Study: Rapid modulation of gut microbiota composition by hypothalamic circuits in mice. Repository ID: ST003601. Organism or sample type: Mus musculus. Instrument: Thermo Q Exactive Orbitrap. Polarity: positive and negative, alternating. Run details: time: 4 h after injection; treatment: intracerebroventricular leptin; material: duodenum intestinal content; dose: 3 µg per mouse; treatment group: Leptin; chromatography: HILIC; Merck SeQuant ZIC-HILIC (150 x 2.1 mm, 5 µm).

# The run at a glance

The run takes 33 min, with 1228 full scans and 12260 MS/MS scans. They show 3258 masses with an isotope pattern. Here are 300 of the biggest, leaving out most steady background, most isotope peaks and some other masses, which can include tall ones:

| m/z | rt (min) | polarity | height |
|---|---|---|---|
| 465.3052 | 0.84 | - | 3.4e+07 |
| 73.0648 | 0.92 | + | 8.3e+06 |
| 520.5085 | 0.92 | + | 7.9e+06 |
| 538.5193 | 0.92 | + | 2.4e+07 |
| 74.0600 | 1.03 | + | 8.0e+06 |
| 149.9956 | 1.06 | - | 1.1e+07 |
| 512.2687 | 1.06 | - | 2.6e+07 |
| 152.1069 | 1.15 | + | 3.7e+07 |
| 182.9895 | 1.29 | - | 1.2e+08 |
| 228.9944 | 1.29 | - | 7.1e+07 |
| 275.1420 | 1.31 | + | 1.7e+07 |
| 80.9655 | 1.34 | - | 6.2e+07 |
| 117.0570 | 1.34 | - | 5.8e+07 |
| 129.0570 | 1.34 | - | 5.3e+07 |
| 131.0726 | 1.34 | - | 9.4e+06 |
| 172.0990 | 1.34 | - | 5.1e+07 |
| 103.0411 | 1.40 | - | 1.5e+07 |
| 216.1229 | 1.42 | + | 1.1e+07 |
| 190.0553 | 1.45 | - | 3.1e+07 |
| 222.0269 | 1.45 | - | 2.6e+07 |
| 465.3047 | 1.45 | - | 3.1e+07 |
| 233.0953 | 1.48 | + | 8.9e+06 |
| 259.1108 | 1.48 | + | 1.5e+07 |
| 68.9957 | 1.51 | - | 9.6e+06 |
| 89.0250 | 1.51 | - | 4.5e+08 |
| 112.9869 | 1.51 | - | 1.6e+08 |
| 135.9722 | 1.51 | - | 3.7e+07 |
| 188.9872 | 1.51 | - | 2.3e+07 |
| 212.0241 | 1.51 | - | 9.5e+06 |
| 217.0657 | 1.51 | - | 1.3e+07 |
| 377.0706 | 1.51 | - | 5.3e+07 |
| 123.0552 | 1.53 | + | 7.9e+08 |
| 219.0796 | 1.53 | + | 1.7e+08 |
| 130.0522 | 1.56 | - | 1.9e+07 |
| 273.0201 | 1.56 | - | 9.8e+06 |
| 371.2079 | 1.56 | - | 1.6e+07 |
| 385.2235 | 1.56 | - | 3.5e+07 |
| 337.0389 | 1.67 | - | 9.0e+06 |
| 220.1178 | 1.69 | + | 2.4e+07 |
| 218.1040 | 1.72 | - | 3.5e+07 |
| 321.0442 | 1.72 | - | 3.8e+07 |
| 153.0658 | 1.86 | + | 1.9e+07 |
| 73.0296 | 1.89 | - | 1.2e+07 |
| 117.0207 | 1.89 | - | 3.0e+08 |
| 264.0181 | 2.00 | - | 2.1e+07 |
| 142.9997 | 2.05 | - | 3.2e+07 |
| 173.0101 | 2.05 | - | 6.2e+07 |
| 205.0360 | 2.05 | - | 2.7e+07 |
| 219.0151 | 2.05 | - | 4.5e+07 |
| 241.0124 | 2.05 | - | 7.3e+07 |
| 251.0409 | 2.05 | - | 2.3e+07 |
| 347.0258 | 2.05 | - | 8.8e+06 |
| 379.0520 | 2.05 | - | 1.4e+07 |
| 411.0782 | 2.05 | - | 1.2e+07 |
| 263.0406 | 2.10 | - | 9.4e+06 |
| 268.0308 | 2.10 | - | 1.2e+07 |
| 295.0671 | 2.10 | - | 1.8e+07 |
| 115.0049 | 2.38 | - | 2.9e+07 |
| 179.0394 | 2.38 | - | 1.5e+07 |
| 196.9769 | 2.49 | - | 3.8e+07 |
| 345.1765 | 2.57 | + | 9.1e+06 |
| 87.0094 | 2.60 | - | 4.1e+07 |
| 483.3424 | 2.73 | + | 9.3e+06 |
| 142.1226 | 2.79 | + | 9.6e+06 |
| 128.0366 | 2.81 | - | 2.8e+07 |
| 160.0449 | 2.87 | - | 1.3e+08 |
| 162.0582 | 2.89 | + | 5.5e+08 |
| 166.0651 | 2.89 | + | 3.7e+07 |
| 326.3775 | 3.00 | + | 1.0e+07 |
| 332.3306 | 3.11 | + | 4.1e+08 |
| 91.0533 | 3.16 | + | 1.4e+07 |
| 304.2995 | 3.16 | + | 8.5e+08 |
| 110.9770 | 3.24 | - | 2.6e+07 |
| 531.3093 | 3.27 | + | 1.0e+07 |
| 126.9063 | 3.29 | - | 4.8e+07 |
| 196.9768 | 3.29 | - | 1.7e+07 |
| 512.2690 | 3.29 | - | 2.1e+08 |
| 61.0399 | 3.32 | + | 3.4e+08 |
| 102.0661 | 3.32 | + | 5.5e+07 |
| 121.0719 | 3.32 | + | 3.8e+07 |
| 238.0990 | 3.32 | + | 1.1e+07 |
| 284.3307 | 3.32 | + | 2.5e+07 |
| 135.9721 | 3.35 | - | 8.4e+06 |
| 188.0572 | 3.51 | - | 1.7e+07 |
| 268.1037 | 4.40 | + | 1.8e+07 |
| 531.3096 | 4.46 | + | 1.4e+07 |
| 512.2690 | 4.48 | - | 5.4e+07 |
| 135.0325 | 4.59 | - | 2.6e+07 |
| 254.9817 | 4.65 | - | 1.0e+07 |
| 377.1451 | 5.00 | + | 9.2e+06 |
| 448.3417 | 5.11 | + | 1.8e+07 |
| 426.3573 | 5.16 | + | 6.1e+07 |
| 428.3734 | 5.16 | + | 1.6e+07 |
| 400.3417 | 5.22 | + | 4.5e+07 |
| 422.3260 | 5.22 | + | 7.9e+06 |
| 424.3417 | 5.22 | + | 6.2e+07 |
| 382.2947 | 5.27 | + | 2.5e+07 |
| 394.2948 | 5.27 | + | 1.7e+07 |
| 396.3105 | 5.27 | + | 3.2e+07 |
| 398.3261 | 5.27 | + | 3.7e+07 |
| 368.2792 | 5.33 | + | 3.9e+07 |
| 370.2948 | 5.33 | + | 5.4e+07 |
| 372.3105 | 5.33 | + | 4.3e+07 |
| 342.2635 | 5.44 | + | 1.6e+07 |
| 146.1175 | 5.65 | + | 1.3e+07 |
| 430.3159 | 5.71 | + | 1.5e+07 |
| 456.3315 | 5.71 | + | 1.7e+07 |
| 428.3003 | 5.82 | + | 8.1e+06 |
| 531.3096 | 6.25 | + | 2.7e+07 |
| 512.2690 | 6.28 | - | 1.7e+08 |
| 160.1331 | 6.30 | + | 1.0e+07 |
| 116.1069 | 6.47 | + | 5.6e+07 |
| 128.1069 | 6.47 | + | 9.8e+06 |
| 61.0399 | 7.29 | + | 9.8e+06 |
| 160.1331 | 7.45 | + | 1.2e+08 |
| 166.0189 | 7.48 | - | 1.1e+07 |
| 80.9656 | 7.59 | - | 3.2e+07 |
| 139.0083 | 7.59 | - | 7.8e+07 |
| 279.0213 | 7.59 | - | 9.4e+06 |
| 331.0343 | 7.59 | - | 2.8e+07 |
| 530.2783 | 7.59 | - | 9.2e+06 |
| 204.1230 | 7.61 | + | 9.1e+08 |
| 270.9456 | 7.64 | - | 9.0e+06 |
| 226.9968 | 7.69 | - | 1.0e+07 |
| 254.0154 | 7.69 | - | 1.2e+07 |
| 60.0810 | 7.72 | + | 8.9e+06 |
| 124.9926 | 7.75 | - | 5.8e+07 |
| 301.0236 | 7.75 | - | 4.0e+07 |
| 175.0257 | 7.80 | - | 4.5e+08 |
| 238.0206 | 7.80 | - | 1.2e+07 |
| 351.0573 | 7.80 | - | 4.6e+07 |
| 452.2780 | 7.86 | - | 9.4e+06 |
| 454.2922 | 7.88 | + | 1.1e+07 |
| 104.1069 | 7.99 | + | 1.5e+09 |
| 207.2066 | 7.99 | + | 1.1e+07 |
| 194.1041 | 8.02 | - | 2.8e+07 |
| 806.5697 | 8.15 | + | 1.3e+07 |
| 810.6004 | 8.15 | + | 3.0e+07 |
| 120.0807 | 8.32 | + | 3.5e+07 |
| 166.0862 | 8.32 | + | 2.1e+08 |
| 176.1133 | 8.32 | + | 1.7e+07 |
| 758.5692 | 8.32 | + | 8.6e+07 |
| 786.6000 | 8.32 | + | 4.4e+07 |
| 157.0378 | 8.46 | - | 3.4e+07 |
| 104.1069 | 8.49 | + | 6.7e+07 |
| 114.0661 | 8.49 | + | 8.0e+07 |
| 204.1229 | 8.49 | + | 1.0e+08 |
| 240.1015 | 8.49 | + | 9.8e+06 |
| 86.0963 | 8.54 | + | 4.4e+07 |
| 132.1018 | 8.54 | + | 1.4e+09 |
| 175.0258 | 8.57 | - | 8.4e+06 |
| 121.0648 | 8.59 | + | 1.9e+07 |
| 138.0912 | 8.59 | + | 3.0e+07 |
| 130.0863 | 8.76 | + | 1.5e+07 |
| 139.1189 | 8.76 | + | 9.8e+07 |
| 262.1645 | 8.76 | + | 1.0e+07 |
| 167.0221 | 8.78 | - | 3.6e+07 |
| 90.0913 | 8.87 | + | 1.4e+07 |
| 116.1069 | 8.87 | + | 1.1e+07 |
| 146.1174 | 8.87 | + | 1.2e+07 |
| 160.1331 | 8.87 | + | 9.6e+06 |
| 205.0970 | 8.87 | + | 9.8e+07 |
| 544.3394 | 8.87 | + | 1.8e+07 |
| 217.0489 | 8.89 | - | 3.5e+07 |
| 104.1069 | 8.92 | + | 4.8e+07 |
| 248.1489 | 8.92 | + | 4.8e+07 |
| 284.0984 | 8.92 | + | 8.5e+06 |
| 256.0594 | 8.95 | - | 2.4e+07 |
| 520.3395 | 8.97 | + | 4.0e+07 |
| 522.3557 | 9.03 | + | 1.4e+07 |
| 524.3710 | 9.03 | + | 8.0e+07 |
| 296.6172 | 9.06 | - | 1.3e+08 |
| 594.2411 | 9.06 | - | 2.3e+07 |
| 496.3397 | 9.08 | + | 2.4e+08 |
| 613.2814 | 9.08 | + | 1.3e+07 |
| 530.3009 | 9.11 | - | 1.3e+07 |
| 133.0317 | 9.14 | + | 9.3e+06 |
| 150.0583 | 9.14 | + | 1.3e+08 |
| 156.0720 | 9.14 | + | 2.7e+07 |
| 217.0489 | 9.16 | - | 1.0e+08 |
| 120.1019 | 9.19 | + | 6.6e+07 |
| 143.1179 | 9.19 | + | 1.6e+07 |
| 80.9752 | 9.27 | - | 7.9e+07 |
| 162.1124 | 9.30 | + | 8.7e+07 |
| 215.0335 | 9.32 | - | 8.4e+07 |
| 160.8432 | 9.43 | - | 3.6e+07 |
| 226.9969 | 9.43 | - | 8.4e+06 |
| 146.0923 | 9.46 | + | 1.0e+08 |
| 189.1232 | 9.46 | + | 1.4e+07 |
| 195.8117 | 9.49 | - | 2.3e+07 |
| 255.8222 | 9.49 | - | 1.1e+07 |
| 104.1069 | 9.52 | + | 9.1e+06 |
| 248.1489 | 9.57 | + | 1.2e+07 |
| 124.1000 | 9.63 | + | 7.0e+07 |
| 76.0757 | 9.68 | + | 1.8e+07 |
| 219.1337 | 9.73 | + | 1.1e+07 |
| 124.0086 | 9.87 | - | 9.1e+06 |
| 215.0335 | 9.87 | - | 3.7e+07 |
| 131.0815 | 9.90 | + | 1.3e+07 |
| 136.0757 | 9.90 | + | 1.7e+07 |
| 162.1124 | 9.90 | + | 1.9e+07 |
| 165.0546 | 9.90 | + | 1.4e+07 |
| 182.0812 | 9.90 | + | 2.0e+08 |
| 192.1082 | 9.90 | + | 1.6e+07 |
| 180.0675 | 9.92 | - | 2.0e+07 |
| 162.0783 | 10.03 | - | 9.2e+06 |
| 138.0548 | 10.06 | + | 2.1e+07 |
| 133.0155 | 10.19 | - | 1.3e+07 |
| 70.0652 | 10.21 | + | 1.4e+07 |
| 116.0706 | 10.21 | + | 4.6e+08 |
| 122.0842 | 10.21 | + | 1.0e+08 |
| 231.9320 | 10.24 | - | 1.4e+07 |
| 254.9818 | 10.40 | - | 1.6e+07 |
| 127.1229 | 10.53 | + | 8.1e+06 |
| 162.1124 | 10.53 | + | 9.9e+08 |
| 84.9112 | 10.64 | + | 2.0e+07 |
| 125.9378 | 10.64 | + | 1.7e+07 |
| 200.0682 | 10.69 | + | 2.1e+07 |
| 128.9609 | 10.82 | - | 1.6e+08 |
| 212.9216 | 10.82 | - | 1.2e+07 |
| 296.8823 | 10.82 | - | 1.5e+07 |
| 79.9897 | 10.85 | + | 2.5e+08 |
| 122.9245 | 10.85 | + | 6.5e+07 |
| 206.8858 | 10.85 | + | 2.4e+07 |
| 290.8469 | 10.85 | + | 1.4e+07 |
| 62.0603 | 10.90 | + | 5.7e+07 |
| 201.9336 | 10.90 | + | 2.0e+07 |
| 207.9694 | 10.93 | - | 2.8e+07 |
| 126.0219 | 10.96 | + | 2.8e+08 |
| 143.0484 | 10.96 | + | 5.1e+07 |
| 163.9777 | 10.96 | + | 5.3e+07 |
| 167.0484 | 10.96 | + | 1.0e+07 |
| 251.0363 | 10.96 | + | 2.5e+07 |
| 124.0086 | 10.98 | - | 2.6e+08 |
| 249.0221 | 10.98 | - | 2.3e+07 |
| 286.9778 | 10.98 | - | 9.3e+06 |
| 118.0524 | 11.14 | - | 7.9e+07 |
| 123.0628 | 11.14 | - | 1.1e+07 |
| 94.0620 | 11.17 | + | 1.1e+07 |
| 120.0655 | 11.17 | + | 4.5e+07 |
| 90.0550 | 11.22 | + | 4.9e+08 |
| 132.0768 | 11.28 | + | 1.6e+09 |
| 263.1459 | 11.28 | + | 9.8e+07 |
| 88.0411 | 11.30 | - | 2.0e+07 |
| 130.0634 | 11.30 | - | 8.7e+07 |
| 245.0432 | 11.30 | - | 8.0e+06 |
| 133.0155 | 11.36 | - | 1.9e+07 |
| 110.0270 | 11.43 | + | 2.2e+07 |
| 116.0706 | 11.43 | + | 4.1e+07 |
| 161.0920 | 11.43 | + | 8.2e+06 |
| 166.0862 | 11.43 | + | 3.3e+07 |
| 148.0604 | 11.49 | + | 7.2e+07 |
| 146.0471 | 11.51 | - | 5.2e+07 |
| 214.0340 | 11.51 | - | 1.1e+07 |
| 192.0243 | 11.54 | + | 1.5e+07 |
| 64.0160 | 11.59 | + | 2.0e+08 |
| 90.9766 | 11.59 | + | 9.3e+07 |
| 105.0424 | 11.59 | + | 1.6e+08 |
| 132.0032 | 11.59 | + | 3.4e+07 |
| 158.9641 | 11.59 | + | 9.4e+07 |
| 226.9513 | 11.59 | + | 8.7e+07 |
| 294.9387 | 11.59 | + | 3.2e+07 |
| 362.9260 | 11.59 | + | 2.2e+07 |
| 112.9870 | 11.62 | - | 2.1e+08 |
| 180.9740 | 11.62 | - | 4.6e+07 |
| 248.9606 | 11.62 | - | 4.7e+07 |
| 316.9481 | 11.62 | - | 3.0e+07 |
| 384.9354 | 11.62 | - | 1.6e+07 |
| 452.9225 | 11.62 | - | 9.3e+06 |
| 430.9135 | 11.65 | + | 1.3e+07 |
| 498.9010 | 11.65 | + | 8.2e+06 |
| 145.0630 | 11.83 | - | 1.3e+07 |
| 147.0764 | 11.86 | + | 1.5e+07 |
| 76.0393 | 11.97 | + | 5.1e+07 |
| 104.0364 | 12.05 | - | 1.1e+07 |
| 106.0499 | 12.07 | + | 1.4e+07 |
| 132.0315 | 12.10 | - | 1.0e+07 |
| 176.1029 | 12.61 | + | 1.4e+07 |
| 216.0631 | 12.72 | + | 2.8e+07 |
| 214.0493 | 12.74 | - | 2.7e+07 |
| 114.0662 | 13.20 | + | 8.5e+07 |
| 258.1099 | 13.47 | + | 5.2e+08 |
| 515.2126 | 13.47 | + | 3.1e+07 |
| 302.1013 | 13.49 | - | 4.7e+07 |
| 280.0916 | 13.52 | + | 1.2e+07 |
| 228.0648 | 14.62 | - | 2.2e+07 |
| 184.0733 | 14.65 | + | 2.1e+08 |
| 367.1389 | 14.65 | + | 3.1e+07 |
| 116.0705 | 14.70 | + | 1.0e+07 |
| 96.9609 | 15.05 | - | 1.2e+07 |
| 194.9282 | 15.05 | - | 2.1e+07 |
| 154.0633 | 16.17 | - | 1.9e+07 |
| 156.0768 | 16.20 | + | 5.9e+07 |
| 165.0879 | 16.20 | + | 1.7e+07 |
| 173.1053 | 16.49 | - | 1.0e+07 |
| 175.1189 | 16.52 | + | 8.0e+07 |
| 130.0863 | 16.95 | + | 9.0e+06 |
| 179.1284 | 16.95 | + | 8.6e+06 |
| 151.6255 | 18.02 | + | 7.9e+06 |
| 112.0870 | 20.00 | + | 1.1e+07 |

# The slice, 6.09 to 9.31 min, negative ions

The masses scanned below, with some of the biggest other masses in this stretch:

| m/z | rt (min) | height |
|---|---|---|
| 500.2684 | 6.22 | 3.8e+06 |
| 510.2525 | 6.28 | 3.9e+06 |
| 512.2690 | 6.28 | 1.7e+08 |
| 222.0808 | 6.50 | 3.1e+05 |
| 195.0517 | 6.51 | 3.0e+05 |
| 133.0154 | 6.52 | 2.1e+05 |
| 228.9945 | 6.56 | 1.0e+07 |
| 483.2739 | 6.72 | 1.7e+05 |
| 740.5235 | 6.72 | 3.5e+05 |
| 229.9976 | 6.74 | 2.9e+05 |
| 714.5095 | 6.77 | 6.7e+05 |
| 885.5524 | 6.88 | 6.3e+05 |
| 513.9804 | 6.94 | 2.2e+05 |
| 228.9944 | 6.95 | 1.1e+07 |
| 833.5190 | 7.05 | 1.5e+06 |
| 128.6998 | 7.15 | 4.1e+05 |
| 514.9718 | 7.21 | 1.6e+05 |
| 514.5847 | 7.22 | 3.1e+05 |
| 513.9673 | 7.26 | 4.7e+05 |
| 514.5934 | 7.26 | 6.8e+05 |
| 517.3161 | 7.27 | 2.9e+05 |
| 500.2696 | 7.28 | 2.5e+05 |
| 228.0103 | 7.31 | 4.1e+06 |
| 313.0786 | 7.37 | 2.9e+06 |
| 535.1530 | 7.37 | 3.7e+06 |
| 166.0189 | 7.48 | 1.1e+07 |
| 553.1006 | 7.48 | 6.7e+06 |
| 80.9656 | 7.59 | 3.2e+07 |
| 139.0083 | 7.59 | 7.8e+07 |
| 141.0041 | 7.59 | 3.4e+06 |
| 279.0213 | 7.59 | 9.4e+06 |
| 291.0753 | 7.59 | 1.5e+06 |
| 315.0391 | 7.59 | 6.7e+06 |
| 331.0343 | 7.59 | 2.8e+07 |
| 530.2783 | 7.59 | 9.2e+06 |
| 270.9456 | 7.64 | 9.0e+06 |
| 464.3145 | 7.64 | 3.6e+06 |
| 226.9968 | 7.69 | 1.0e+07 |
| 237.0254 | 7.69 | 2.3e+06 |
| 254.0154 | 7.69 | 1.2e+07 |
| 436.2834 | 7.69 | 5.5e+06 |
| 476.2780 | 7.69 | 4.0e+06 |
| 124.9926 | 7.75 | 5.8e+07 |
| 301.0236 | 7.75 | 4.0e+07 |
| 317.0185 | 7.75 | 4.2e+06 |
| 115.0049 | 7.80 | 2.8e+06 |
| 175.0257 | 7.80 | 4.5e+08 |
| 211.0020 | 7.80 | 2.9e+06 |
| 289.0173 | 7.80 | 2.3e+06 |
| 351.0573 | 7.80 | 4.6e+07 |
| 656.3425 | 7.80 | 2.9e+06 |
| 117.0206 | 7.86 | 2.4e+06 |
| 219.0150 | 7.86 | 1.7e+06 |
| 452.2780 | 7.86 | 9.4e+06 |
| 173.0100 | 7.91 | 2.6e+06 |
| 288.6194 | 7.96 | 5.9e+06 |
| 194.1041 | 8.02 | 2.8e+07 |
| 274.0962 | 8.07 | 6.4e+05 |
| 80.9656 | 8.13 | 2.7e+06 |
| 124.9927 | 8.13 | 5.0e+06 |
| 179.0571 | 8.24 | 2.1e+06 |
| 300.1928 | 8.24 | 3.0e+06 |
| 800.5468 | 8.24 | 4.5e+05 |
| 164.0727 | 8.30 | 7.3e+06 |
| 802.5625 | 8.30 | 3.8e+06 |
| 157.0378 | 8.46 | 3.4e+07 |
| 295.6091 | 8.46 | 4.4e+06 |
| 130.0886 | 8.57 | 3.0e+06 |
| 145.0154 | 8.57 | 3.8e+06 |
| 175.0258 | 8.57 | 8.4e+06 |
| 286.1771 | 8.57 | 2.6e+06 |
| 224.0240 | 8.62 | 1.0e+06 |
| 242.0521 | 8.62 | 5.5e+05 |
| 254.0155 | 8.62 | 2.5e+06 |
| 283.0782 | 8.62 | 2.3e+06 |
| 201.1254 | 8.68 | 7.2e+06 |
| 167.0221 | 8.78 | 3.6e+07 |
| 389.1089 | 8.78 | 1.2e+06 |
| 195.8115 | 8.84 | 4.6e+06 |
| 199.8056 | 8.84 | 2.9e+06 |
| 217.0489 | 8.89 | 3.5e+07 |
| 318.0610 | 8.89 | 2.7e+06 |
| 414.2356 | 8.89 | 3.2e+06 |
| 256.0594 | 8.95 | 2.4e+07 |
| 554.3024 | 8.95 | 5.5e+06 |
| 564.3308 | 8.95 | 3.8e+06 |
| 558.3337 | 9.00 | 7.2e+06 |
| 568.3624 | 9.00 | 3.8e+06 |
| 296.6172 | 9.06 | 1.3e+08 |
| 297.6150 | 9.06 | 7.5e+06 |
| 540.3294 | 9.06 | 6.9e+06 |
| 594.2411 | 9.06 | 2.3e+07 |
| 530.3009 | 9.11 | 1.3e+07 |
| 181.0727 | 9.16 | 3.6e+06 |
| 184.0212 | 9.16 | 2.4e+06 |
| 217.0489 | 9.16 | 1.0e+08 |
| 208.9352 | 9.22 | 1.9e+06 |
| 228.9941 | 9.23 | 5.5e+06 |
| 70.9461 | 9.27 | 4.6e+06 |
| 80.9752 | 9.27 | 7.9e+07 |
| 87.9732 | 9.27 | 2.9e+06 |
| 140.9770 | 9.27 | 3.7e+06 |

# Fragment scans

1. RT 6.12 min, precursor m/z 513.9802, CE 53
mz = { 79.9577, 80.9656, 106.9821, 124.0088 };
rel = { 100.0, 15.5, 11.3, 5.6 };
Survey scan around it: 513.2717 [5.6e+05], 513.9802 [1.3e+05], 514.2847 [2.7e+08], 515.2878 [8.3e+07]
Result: Likely inorganic or metal-containing ion. (p = 0.80) The spectrum may be mixed.

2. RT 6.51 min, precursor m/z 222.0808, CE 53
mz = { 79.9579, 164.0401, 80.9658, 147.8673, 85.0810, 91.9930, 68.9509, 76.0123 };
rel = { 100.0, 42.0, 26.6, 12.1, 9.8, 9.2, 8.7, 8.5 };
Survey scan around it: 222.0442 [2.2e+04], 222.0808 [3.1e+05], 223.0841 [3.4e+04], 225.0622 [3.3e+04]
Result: Likely calcium adduct ion: CaC10H16NO2-. (p = 0.73)

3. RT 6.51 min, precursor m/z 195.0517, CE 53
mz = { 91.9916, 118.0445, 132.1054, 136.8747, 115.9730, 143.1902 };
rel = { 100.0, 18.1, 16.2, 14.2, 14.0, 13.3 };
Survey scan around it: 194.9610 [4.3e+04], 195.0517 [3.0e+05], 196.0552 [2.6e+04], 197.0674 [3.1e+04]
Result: Best ion formula, uncertain: C6H11O7-. This scan alone may not settle the call.

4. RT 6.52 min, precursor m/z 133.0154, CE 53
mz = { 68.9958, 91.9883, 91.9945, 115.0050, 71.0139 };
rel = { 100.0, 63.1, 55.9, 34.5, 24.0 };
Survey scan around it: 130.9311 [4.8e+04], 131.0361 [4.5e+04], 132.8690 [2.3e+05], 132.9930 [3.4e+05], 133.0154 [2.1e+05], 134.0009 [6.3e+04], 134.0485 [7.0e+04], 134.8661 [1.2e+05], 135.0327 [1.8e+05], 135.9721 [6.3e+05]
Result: Best ion formula, uncertain: C5HN4O-. This scan alone may not settle the call. Some main peaks are unassigned, so the spectrum may be mixed. The spectrum may be mixed.

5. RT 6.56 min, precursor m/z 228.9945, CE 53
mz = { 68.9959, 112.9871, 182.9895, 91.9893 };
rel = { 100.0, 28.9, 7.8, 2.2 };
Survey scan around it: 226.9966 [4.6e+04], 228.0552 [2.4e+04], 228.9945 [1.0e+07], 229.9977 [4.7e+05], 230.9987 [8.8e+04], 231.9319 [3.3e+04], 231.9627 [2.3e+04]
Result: Best ion formula, uncertain: C4H3F6O4-. (p = 0.84).
Fragment ions:
68.9959 = CF3-
182.9895 = C3HF6O2- (CH2O2 lost)

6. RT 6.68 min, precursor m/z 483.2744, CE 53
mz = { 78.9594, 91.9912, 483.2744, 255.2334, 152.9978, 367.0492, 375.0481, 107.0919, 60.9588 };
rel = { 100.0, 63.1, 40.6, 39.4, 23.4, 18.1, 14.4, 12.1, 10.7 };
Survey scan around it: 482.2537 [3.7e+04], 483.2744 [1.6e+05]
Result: A weak lead: LPG 16:0, C22H45O9P, [M-H]-. (p = 0.54).
Fragment ions:
78.9594 = O3P-
255.2334 = C16H31O2-
483.2744 = precursor

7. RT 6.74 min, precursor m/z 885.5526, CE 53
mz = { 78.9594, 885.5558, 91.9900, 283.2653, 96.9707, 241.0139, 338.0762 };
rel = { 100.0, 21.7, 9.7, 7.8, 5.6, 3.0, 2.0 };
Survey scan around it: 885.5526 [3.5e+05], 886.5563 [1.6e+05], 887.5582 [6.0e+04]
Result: Probably PI 38:4, C47H83O13P, as [M-H]-. (p = 0.81).
Fragment ions:
78.9594 = O3P-
96.9707 = H2O4P-
283.2653 = C18H35O2-
885.5558 = precursor

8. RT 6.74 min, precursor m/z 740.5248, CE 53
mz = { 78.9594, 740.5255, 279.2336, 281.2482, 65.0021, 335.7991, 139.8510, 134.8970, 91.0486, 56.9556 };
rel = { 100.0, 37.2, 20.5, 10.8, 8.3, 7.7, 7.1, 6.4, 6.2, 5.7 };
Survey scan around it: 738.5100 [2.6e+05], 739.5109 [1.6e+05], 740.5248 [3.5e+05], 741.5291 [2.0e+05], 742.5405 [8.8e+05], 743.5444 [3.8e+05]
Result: Best ion formula, uncertain: C41H75NO8P-. (p = 0.54). Likely class: Glycerophospholipids.
Fragment ions:
78.9594 = O3P-
279.2336 = C18H31O2-
281.2482 = C18H33O2-
740.5255 = precursor

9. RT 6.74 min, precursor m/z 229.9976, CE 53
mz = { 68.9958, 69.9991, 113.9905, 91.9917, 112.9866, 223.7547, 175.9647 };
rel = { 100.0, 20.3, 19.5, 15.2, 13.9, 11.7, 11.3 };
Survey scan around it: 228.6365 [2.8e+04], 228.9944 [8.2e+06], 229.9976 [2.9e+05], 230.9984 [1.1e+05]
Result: Best ion formula, uncertain: C4H3F6O4-. The selected precursor is its M+1 isotope peak. (p = 0.76)

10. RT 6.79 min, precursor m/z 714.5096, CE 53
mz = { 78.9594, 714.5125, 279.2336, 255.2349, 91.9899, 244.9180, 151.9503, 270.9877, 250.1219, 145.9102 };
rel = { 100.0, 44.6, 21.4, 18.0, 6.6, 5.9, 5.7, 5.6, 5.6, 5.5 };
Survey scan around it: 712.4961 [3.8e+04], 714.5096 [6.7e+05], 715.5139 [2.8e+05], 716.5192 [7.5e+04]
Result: Tentative formulas, best first: C39H73NO8P- 0.15.

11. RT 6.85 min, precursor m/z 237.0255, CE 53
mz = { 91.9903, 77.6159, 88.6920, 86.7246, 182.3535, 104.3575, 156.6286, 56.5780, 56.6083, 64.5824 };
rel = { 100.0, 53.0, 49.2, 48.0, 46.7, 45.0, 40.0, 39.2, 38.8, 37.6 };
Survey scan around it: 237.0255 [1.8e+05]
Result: Best ion formula, uncertain: C7H9O9-. This ion alone may not settle the call. Some main peaks are unassigned, so the spectrum may be mixed.

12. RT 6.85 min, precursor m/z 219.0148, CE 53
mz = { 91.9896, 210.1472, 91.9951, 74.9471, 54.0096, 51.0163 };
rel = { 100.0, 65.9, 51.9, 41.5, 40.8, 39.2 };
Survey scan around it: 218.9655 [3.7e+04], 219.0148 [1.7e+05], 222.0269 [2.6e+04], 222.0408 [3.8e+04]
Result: Best ion formula, uncertain: C7H7O8-. This ion alone may not settle the call. Some main peaks are unassigned, so the spectrum may be mixed.

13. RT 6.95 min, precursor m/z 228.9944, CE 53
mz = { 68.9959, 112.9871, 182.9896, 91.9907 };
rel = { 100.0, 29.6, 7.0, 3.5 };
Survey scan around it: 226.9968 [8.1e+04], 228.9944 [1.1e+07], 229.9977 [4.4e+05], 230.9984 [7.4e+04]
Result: Best ion formula, uncertain: C4H3F6O4-. (p = 0.84).
Fragment ions:
68.9959 = CF3-
182.9896 = C3HF6O2- (CH2O2 lost)

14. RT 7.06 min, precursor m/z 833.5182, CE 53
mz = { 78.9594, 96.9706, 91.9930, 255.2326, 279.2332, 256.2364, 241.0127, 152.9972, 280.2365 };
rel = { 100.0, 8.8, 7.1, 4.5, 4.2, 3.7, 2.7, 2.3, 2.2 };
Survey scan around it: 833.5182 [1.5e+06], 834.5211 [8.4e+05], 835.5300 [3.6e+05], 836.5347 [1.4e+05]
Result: Best ion formula, uncertain: C43H78O13P-. The call may need more than this one scan. (p = 0.67).
Fragment ions:
78.9594 = O3P-
96.9706 = H2O4P-
255.2326 = C16H31O2-
279.2332 = C18H31O2-

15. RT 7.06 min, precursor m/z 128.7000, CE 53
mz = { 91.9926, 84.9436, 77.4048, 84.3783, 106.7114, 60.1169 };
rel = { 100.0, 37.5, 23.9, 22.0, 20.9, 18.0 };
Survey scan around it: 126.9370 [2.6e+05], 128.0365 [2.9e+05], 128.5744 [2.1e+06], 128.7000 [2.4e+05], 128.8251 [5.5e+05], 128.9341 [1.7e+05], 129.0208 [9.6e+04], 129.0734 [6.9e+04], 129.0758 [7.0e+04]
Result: Likely inorganic or metal-containing ion. This scan alone may not settle the call. (p = 0.78) The spectrum may be mixed.

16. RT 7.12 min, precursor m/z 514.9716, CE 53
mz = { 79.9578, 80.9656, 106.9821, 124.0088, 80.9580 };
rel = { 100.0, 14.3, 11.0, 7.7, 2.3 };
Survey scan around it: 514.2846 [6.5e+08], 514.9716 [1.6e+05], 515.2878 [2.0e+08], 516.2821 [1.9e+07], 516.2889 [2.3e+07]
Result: Likely inorganic or metal-containing ion. (p = 0.65) The spectrum may be mixed.

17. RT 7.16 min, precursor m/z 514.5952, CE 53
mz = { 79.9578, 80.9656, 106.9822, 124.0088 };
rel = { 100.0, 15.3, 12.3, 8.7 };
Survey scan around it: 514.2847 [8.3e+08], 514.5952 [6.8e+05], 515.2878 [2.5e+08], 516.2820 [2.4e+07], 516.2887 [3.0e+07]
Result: Likely inorganic or metal-containing ion. (p = 0.80) The spectrum may be mixed.

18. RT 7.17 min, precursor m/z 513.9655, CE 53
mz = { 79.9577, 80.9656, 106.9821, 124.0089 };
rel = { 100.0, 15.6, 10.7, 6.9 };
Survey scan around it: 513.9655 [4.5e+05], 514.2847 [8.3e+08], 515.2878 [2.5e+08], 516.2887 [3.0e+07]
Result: Likely inorganic or metal-containing ion. (p = 0.80) The spectrum may be mixed.

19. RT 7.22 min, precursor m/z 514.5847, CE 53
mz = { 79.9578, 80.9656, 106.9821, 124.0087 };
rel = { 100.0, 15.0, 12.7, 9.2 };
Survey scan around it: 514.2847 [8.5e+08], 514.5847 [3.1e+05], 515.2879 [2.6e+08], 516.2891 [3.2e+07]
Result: Likely inorganic or metal-containing ion. (p = 0.80) The spectrum may be mixed.

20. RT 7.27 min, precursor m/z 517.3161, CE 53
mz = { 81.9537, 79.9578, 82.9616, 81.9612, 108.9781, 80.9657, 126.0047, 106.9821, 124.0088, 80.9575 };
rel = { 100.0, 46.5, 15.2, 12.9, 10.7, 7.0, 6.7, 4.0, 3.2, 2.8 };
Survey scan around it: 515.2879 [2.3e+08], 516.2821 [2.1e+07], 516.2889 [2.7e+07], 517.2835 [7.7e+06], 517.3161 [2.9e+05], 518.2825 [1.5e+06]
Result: Likely formula C30H46O7 ([M-H]-, ion C30H45O7-). The spectrum may be mixed.

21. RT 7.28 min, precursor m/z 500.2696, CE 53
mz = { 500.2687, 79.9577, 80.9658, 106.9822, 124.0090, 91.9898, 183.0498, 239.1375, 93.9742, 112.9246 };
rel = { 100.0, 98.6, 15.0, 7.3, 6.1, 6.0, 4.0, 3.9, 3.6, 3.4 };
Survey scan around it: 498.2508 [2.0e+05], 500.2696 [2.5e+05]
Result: Likely CC(CC(=O)NCCS(=O)(=O)O)C1CCC2C3C(O)CC4CC(O)CCC4(C)C3CC(O)C12C or a close isomer (C25H43NO7S, [M-H]-). (p = 0.83). Likely class: Steroids and steroid derivatives.
Ranked candidates for C25H43NO7S [M-H]-:
CC(CC(=O)NCCS(=O)(=O)O)C1CCC2C3C(O)CC4CC(O)CCC4(C)C3CC(O)C12C: 0.16
CC(CC(=O)NCCS(=O)(=O)O)C1CCC2C3C(O)C(O)C4CC(O)CCC4(C)C3CCC12C (in silico): 0.04
CC12CCC(O)CC1CC(O)C1C2CC(O)C2(C)C(CCCC(=O)NCCS(=O)(=O)O)CCC12: 0.03
none of these: 0.77
Fragment ions:
80.9658 = HO3S-
500.2687 = precursor

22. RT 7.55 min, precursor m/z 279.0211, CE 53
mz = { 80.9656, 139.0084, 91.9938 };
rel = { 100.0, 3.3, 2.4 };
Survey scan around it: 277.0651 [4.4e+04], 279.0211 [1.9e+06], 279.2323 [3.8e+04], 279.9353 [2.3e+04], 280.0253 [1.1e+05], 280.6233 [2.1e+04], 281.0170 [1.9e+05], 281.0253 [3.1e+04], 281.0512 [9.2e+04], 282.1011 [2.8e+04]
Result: Tentative formulas, best first: C6H15O8S2- 0.34.

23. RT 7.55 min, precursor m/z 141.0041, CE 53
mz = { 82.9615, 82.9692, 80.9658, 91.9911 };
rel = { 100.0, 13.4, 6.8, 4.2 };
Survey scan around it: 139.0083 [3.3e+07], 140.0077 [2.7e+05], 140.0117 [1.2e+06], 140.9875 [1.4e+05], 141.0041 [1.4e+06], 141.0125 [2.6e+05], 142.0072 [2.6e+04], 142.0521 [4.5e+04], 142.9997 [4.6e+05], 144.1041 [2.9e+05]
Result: Likely inorganic or metal-containing ion. (p = 0.80)

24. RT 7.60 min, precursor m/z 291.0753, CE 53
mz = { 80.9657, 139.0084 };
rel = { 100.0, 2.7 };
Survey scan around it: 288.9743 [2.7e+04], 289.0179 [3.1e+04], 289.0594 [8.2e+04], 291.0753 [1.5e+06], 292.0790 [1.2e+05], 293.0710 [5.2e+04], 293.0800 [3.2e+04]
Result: The ion is C8H19O9S-. (p = 0.92).
Fragment ions:
80.9657 = HO3S-

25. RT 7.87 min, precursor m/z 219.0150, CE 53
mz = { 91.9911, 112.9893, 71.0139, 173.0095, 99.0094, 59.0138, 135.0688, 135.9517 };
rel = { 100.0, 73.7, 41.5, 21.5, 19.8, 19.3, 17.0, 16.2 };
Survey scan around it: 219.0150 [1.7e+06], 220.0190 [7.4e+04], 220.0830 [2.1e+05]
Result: The ion is C7H7O8-. (p = 0.91).
Fragment ions:
59.0138 = C2H3O2-
71.0139 = C3H3O2-
99.0094 = C4H3O3-
173.0095 = C6H5O6- (CH2O2 lost)

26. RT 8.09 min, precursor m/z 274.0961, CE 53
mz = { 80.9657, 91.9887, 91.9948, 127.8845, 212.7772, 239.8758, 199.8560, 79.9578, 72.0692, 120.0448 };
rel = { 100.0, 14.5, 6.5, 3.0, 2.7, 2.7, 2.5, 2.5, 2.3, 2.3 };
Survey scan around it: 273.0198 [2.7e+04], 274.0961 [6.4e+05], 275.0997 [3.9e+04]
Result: Tentative formulas, best first: C8H20NO7S- 0.31.

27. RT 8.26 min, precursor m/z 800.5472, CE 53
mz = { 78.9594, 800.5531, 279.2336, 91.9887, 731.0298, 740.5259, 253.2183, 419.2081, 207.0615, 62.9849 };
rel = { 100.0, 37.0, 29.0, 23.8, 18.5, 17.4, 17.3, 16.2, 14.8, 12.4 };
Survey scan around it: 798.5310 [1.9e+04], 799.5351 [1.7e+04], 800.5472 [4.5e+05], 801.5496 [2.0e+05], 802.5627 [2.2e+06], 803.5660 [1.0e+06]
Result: Level 3: PC 16:1_18:2 | C42H78NO8P | [M+HCOO]-.
Fragment ions:
78.9594 = O3P-
253.2183 = C16H29O2-
279.2336 = C18H31O2-
419.2081 = C23H31O7-
740.5259 = C41H75NO8P- (C2H4O2 lost)
800.5531 = precursor

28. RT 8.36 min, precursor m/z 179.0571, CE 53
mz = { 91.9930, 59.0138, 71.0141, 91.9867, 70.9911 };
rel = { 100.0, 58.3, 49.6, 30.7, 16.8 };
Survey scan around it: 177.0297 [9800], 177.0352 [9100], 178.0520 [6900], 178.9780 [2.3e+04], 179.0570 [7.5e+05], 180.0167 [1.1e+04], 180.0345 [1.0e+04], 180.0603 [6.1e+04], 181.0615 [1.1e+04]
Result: Best ion formula, uncertain: C6H11O6-. Some main peaks are unassigned, so the spectrum may be mixed.

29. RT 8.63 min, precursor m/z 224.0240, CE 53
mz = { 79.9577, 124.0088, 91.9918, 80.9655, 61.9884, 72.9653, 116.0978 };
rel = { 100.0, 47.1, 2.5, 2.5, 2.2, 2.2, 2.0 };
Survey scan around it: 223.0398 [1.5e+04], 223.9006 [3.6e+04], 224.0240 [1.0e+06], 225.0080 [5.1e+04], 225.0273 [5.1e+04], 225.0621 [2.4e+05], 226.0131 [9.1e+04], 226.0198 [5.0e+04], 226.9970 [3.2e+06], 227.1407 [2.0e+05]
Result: Likely calcium adduct ion: CaC8H10NO4-. (p = 0.66)

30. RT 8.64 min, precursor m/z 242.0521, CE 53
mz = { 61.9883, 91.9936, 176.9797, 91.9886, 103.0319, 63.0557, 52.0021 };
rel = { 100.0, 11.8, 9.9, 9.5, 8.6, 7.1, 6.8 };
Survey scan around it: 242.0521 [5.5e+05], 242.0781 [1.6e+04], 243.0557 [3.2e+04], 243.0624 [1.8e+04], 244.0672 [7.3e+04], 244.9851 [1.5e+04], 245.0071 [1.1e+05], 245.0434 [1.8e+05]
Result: Tentative formulas, best first: C6H12NO9- 0.11. Neutral losses: C6H12O6 to 61.9883.

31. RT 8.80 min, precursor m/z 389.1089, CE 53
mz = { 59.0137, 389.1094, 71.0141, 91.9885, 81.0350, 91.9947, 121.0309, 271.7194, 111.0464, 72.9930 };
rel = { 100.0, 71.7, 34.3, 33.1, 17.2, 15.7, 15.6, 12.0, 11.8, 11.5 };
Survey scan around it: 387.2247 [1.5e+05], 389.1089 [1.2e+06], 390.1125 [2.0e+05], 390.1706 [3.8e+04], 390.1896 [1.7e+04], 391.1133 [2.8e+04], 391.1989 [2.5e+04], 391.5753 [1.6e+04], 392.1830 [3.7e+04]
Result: Likely formula C16H22O11 ([M-H]-, ion C16H21O11-). (p = 0.93).
Ranked candidates for C16H22O11 [M-H]-:
Deacetylasperulosidic acid, O=C(O)C1=COC(OC2OC(CO)C(O)C(O)C2O)C2C(CO)=CC(O)C12: 0.10
none of these: 0.90
Fragment ions:
59.0137 = C2H3O2-
71.0141 = C3H3O2-
72.9930 = C2HO3-
81.0350 = C5H5O-
389.1094 = precursor

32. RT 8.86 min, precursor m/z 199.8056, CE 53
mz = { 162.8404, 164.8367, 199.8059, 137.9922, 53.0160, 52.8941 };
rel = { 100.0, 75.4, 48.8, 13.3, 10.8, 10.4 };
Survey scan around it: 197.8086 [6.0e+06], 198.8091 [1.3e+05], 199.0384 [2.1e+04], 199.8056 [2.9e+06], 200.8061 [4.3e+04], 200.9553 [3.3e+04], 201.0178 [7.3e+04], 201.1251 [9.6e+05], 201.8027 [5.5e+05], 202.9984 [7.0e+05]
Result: Likely inorganic or metal-containing ion. (p = 0.65)

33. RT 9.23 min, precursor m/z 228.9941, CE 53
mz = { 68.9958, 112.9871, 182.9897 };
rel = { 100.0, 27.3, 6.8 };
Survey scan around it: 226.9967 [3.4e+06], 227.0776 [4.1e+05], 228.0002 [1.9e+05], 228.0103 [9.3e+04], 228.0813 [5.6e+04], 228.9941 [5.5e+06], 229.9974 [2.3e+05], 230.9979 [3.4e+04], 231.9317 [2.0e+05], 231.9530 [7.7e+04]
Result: Best ion formula, uncertain: C4H3F6O4-. (p = 0.84).
Fragment ions:
68.9958 = CF3-
182.9897 = C3HF6O2- (CH2O2 lost)

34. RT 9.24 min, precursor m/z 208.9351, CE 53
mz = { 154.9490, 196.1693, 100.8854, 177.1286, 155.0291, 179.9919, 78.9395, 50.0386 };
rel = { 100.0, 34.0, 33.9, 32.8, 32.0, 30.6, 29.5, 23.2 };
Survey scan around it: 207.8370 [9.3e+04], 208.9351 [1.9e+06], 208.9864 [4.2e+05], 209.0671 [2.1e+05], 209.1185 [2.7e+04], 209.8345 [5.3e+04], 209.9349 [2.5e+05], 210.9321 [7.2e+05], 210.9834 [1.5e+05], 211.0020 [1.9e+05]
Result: Likely inorganic or metal-containing ion. This scan alone may not settle the call. (p = 0.78)

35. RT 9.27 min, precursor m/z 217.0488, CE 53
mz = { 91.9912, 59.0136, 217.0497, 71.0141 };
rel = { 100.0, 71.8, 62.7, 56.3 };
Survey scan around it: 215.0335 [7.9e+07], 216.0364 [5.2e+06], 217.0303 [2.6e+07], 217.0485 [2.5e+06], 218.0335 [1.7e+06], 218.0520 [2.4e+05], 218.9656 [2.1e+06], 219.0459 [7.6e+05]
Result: Best ion formula, uncertain: C6H14ClO6-. (p = 0.66) The spectrum may be mixed.
Fragment ions:
59.0136 = C2H3O2-
71.0141 = C3H3O2-
217.0497 = precursor

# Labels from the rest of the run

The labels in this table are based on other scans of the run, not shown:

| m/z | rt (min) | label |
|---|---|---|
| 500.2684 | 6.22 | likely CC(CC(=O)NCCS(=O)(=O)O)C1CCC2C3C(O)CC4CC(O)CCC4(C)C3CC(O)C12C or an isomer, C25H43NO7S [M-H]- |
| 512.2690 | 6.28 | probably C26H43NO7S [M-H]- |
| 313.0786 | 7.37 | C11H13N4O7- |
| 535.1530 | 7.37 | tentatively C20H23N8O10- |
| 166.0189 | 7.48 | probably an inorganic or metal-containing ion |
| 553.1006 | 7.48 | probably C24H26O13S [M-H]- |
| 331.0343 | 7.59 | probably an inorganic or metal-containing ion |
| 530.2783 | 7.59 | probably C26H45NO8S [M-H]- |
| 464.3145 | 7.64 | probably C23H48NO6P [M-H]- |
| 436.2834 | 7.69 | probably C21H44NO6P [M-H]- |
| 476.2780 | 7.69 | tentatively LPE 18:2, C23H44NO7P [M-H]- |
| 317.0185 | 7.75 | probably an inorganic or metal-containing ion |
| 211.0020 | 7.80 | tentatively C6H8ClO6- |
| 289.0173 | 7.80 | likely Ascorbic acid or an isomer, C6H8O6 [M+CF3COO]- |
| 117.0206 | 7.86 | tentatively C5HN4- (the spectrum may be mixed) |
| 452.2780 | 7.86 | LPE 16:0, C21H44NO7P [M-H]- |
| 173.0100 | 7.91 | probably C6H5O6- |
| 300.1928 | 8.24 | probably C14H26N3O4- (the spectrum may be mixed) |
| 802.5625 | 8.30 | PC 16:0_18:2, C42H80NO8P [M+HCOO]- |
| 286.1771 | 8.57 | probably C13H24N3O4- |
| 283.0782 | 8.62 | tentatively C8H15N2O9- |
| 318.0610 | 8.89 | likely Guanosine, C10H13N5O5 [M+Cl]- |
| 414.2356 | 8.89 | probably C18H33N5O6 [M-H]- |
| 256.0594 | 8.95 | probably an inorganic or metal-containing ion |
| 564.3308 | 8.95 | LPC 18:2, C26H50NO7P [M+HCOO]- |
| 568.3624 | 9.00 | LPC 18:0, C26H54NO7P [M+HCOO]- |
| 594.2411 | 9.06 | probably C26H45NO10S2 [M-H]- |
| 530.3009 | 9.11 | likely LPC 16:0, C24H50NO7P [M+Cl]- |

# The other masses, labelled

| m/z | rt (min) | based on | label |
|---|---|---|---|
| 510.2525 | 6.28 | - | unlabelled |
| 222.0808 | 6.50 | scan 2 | probably a calcium adduct ion |
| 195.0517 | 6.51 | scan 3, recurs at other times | tentatively C6H11O7- (perhaps background, or a peak's tail) |
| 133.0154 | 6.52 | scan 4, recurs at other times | tentatively C5HN4O- (the spectrum may be mixed) (perhaps background, or a peak's tail) |
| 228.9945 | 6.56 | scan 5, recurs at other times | tentatively C4H3F6O4- (perhaps background, or a peak's tail) |
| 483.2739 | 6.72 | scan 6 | tentatively LPG 16:0, C22H45O9P [M-H]- |
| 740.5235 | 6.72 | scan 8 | tentatively C41H75NO8P- |
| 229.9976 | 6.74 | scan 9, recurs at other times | perhaps an isotope peak of C4H3F6O4- (perhaps background, or a peak's tail) |
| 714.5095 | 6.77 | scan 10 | unlabelled |
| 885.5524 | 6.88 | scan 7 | likely PI 38:4, C47H83O13P [M-H]- |
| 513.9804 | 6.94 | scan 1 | probably an inorganic or metal-containing ion |
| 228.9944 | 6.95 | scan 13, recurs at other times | tentatively C4H3F6O4- (perhaps background, or a peak's tail) |
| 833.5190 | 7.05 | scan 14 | tentatively C43H78O13P- |
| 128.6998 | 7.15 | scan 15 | probably an inorganic or metal-containing ion |
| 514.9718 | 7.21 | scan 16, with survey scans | probably an isotope peak of 513.9673 |
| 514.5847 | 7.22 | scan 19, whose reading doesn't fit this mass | unlabelled |
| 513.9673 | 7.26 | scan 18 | probably an inorganic or metal-containing ion |
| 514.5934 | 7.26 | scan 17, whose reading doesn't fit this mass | unlabelled |
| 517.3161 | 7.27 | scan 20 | probably C30H46O7 [M-H]- (the spectrum may be mixed) |
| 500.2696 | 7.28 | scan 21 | likely CC(CC(=O)NCCS(=O)(=O)O)C1CCC2C3C(O)CC4CC(O)CCC4(C)C3CC(O)C12C or an isomer, C25H43NO7S [M-H]- |
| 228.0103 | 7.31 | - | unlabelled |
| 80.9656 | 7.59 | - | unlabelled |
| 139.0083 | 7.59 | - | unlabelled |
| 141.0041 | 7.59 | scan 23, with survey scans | probably an isotope peak of 139.0083 |
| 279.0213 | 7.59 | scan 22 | unlabelled |
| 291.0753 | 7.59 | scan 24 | C8H19O9S- |
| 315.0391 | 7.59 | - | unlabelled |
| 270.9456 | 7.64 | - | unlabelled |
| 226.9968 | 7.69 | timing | probably [M+Cl]- of the molecule that gives 237.0254 (tentatively C6H8O7) |
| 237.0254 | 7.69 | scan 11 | tentatively C7H9O9- (the spectrum may be mixed), which with 226.9968 and 254.0154 fits [M+HCOO]- of C6H8O7 |
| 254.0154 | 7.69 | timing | probably [M+NO3]- of the molecule that gives 237.0254 (tentatively C6H8O7) |
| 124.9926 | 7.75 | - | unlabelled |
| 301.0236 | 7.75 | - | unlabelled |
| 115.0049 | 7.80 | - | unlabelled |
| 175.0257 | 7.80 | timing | probably [M-H]- of the molecule that gives 211.0020 (tentatively C6H8O6) |
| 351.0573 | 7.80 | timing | probably [2M-H]- of the molecule that gives 289.0173 (likely Ascorbic acid or an isomer) |
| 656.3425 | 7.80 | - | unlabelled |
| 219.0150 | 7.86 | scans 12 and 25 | tentatively C7H7O8- (the spectrum may be mixed) |
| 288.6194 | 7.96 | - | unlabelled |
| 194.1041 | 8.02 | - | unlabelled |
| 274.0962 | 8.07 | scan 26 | unlabelled |
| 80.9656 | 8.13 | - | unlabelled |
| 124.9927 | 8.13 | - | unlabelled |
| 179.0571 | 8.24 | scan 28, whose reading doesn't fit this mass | unlabelled |
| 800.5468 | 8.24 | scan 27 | PC 16:1_18:2, C42H78NO8P [M+HCOO]- |
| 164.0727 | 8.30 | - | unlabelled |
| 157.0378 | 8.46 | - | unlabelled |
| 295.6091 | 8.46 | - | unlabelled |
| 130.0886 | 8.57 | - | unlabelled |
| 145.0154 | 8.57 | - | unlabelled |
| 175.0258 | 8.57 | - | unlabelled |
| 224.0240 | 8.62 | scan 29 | probably a calcium adduct ion |
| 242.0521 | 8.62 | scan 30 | unlabelled |
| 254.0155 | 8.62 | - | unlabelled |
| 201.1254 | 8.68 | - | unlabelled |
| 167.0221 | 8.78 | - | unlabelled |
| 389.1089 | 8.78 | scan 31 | probably C16H22O11 [M-H]- |
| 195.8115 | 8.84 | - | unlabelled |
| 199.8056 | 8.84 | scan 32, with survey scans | probably an isotope peak of 197.8086 |
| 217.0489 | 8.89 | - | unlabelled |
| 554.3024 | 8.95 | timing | probably [M+Cl]- of the molecule that gives 564.3308 (LPC 18:2) |
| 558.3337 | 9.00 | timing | probably [M+Cl]- of the molecule that gives 568.3624 (LPC 18:0) |
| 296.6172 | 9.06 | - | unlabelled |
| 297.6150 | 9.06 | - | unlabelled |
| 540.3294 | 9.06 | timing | probably [M+HCOO]- of the molecule that gives 530.3009 (likely LPC 16:0) |
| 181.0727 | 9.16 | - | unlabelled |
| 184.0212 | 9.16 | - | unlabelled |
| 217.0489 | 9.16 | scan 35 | tentatively C6H14ClO6- (the spectrum may be mixed) |
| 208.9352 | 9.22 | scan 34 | probably an inorganic or metal-containing ion |
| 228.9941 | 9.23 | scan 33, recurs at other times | tentatively C4H3F6O4- (perhaps background, or a peak's tail) |
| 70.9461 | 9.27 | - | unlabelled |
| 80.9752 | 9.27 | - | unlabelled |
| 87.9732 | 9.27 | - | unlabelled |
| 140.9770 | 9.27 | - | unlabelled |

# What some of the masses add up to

- At 7.69 min, 3 masses probably come from one molecule, C6H8O7: 237.0254 [M+HCOO]-, 226.9968 [M+Cl]- and 254.0154 [M+NO3]-.
- At 7.80 min, 2 masses probably come from one molecule, likely Ascorbic acid or an isomer (C6H8O6): 289.0173 [M+CF3COO]- and 351.0573 [2M-H]-.
- At 7.80 min, 2 masses probably come from one molecule, C6H8O6: 211.0020 [M+Cl]- and 175.0257 [M-H]-.
- At 8.95 min, 2 masses probably come from one molecule, LPC 18:2 (C26H50NO7P): 564.3308 [M+HCOO]- and 554.3024 [M+Cl]-.
- At 9.00 min, 2 masses probably come from one molecule, LPC 18:0 (C26H54NO7P): 568.3624 [M+HCOO]- and 558.3337 [M+Cl]-.
- At 9.11 min, 2 masses probably come from one molecule, likely LPC 16:0 (C24H50NO7P): 530.3009 [M+Cl]- and 540.3294 [M+HCOO]-.